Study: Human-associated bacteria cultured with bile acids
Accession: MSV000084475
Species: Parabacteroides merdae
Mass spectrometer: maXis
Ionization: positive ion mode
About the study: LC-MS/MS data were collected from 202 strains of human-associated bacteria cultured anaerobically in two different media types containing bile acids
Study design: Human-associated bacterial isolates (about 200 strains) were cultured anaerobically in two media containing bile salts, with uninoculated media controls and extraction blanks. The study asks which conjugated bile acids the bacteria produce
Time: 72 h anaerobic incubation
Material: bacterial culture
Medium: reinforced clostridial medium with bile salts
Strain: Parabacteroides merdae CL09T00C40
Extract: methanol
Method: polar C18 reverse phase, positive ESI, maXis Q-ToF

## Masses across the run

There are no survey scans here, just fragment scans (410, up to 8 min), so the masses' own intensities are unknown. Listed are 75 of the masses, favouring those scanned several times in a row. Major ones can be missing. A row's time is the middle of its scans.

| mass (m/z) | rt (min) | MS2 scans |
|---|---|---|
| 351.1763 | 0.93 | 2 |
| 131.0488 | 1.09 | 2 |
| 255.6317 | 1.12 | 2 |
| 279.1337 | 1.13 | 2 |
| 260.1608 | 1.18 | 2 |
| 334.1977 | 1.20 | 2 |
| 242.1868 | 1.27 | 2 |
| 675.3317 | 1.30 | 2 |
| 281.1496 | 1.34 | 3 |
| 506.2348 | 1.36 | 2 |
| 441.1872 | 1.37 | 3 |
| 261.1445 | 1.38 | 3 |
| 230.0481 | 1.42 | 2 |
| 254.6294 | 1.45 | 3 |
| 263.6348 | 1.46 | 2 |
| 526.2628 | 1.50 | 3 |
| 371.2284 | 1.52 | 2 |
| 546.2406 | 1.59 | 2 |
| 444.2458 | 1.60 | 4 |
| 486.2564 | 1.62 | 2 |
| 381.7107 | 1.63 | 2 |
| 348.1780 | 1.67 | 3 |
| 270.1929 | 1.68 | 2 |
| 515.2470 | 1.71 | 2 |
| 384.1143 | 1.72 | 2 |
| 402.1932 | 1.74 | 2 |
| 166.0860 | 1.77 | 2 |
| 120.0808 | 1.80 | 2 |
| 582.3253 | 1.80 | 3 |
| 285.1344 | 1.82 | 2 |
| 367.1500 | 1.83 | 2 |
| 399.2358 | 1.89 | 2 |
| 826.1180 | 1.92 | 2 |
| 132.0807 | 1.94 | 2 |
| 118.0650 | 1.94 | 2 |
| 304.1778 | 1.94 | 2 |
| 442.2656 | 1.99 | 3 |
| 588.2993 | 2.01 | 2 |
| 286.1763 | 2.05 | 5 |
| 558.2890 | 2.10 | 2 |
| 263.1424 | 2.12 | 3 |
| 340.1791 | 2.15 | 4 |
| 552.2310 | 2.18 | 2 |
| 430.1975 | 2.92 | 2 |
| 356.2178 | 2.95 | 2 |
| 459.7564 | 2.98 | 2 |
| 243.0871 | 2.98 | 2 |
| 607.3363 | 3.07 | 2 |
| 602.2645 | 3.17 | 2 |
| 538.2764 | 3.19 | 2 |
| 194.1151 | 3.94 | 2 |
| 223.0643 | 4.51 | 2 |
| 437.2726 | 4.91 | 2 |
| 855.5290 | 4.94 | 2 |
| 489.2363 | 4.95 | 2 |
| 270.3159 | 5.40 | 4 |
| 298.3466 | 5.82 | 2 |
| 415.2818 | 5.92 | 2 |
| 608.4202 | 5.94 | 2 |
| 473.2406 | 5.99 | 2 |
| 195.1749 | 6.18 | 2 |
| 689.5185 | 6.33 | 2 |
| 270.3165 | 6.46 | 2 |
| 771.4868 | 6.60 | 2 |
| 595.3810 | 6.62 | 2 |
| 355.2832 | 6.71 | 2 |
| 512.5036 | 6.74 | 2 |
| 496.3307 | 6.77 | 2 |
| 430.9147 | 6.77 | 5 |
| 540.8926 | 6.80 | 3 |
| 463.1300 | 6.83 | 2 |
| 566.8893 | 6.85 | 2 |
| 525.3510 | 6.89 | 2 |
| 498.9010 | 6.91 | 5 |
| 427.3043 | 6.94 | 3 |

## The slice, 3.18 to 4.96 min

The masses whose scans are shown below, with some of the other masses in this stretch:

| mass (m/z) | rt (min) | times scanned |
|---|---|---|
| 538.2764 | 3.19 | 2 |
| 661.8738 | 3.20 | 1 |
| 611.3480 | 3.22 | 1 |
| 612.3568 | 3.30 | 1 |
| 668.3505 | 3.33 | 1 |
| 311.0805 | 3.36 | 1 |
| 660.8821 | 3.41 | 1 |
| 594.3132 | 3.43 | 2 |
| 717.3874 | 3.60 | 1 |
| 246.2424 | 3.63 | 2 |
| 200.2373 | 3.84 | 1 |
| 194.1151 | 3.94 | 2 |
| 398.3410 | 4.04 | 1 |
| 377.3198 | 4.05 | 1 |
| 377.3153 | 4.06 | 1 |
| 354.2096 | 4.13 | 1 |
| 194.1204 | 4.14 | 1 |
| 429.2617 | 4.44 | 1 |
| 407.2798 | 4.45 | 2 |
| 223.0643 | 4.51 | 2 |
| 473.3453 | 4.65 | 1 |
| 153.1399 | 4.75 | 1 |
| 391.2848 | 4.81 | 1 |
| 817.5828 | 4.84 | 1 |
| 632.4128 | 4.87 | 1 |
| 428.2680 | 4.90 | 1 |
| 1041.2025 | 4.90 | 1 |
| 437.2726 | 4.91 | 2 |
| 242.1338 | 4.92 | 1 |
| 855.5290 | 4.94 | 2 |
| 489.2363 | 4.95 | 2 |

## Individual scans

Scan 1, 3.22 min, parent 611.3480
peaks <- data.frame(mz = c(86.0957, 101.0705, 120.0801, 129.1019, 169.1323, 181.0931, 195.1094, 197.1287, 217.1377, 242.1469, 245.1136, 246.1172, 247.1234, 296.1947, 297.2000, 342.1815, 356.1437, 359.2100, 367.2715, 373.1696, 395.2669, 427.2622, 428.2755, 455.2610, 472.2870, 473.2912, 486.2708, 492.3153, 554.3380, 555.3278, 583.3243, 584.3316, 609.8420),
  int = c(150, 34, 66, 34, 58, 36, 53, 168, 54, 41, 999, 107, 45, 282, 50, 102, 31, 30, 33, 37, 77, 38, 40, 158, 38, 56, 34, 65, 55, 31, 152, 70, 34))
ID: Small ions: 86.0957 C5H12N+.

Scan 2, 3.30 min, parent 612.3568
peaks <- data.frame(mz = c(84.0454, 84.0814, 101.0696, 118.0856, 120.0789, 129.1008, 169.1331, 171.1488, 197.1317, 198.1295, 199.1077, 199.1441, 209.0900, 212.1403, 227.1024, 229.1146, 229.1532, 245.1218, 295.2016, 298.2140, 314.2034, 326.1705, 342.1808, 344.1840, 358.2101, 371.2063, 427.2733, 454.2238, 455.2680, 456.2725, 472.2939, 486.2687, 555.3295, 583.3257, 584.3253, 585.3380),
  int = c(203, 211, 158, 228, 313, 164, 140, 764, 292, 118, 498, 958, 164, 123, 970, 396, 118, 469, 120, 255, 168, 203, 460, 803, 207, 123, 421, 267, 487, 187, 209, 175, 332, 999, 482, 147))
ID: Mass differences fit C2H4 to 584.3253. Small ions: 118.0856 C5H12NO2+, 84.0814 C5H10N+. Often a marker: 84.0814 (lysine or pipecolate immonium); isomers are possible.

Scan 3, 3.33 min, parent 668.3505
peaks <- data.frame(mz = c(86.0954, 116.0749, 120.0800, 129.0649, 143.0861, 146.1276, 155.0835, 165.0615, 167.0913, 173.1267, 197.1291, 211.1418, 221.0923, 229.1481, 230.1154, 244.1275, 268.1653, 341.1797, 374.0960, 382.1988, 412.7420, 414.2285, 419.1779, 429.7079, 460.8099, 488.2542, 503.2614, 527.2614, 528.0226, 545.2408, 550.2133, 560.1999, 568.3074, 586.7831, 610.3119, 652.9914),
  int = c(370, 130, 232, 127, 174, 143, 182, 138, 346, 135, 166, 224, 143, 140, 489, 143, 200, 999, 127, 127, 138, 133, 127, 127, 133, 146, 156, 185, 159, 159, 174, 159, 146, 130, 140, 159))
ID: Small ions: 143.0861 C11H11+, 129.0649 C5H9N2O2+.

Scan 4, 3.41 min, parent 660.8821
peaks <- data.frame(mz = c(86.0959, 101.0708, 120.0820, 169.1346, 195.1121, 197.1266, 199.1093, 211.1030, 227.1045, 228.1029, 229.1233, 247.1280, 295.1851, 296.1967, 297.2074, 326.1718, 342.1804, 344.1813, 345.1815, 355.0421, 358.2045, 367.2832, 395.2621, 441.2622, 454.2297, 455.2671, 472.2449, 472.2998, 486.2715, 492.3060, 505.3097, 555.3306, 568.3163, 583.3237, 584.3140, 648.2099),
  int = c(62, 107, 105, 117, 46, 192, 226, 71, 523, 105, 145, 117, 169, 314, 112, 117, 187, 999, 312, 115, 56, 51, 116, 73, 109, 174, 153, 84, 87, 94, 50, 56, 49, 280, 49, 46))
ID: Small ions: 101.0708 C4H9N2O+, 86.0959 C5H12N+.

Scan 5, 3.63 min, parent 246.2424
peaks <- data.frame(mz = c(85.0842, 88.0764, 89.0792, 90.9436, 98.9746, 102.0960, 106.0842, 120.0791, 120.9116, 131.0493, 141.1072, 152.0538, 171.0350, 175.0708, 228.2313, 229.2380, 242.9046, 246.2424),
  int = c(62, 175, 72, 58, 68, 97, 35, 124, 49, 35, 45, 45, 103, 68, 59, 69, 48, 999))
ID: The ion is C14H32NO2+.

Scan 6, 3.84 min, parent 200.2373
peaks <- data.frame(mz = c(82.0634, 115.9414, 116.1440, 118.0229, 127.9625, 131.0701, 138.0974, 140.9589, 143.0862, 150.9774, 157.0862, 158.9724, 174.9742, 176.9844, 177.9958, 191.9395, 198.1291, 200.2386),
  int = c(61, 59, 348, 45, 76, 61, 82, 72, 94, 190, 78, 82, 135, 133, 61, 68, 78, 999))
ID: Ion formula probably C13H30N+.

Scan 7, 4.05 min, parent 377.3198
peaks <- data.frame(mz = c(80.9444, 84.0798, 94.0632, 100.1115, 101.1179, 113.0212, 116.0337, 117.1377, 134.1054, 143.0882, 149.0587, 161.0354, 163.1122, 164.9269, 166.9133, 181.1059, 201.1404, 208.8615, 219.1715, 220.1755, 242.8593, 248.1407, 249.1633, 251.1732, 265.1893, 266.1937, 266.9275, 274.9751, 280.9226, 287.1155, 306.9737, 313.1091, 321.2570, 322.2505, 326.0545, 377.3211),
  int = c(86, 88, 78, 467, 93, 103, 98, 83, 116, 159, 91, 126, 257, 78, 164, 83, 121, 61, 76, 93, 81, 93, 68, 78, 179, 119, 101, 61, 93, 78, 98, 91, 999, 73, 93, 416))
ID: Mass differences fit C4H8 to 321.2570. Small ions: 163.1122 C11H15O+, 117.1377 C6H17N2+, 116.0337 C4H6NO3+, 100.1115 C6H14N+, 84.0798 C5H10N+.

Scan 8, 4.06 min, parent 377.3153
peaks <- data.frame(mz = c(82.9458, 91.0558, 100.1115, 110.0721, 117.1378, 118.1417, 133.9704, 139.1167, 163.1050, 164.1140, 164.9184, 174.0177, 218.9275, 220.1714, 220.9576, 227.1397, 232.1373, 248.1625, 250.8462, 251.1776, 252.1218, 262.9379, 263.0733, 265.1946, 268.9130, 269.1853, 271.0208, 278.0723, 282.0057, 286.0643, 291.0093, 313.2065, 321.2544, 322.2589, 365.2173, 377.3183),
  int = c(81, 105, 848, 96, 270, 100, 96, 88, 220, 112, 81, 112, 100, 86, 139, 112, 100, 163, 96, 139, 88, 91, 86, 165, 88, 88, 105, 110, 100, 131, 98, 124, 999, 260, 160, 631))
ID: Ion formula probably C23H41N2O2+. This scan alone may not settle the call.

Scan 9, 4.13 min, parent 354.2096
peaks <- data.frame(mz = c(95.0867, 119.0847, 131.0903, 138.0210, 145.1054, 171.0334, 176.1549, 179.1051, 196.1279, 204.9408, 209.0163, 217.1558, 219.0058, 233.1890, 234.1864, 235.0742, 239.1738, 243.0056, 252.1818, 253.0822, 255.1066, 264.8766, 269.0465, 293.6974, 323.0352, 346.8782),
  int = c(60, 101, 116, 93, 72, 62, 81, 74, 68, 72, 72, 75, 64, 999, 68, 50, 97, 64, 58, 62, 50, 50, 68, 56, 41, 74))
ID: Ion formula probably C19H32NO3S+. (p = 0.53).
Peak assignments: 119.0847 = C9H11+; 138.0210 = C3H8NO3S+; 145.1054 = C8H17S+; 233.1890 = C16H25O+; 234.1864 = C15H24NO+

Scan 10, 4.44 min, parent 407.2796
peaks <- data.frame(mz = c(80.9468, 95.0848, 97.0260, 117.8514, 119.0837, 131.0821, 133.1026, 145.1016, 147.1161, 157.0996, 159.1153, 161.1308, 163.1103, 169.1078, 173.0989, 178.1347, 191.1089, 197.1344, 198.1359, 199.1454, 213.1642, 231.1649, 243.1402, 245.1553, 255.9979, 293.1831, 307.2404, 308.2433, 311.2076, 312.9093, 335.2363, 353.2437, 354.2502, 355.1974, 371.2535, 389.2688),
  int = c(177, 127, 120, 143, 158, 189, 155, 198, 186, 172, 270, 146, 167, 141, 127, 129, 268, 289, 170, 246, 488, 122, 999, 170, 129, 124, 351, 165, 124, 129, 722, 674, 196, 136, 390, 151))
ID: The ion is C24H39O5+. Much of the strong signal is not assigned to this ion.

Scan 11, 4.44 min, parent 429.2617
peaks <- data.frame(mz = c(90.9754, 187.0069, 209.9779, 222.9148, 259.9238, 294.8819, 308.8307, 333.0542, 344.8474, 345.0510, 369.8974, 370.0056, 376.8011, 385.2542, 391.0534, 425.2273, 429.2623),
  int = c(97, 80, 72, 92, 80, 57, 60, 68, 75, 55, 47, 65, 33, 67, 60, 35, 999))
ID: The ion is C24H38NaO5+. This scan alone may not settle the call.

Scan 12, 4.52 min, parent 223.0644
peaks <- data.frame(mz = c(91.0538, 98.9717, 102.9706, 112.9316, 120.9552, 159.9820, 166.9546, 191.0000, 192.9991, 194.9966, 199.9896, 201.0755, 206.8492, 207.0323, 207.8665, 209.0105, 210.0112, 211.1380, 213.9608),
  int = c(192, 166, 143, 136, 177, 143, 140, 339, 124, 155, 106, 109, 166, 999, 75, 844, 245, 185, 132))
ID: Ion formula probably C9H19S3+. This scan alone may not settle the call. Much of the strong signal is not assigned to this ion.

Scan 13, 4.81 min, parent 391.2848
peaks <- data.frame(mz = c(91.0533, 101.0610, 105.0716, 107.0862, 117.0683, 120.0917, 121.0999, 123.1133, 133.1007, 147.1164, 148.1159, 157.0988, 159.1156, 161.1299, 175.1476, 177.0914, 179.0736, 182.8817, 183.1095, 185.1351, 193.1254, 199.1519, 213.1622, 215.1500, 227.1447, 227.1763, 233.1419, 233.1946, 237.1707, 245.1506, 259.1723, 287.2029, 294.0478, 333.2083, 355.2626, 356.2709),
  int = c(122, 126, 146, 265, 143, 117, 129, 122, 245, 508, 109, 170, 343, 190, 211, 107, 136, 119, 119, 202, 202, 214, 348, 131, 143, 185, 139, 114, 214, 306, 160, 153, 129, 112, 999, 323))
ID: The ion is C24H39O4+. Much of the strong signal is not assigned to this ion.

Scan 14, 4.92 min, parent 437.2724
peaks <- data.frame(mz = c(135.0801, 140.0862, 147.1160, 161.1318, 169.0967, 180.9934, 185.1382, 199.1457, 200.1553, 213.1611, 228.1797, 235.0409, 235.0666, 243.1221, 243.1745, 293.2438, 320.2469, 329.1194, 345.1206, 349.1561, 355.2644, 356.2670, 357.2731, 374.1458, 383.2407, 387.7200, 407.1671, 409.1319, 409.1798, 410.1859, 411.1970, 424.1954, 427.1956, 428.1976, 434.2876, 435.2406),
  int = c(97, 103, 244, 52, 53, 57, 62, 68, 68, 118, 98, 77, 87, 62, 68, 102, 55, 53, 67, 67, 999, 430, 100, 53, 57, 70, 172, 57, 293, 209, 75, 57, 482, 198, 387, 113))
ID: Ion formula probably C25H41O4S+. This scan alone may not settle the call. Much of the strong signal is not assigned to this ion.

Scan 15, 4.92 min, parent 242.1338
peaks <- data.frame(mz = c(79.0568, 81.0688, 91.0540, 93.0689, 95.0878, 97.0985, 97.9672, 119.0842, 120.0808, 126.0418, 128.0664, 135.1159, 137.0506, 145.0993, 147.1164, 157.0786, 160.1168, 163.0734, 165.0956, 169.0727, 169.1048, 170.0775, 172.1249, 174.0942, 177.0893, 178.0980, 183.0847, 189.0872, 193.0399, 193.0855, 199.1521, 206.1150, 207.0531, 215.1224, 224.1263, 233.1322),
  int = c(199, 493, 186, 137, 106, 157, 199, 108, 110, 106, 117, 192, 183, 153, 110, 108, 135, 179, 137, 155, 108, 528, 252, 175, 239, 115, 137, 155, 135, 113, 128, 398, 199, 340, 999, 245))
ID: Mass differences fit HCN to 215.1224. Small ions: 91.0540 C7H7+. Often a marker: 91.0540 (benzyl or tropylium); isomers are possible.

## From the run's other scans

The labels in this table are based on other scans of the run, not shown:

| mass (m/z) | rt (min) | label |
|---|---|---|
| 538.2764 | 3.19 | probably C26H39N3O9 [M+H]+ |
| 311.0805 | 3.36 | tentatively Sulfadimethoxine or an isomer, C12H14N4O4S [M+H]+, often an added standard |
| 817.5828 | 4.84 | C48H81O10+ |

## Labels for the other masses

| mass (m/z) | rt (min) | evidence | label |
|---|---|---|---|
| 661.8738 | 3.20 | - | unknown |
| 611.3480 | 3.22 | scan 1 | unknown |
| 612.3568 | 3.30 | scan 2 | unknown |
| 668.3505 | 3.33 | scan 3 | unknown |
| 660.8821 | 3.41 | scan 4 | unknown |
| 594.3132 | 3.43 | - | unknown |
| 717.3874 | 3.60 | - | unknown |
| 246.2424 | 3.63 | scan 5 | probably C14H32NO2+ |
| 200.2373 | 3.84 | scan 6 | tentatively C13H30N+ |
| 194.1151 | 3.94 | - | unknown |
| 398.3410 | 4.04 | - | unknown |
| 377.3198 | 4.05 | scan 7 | unknown |
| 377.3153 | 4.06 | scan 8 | tentatively C23H41N2O2+ |
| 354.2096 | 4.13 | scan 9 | tentatively C19H32NO3S+ |
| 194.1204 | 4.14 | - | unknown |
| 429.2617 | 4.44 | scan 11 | probably C24H38NaO5+ |
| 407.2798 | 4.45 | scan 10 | probably C24H39O5+ (the spectrum may be mixed) |
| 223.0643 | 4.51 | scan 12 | tentatively C9H19S3+ (the spectrum may be mixed) |
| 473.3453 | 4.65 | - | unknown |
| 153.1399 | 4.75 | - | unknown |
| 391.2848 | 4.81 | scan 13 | probably C24H39O4+ (the spectrum may be mixed) |
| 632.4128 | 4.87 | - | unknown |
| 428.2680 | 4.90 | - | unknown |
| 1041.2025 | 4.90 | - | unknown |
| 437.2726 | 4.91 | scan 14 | tentatively C25H41O4S+ (the spectrum may be mixed) |
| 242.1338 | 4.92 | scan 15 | unknown |
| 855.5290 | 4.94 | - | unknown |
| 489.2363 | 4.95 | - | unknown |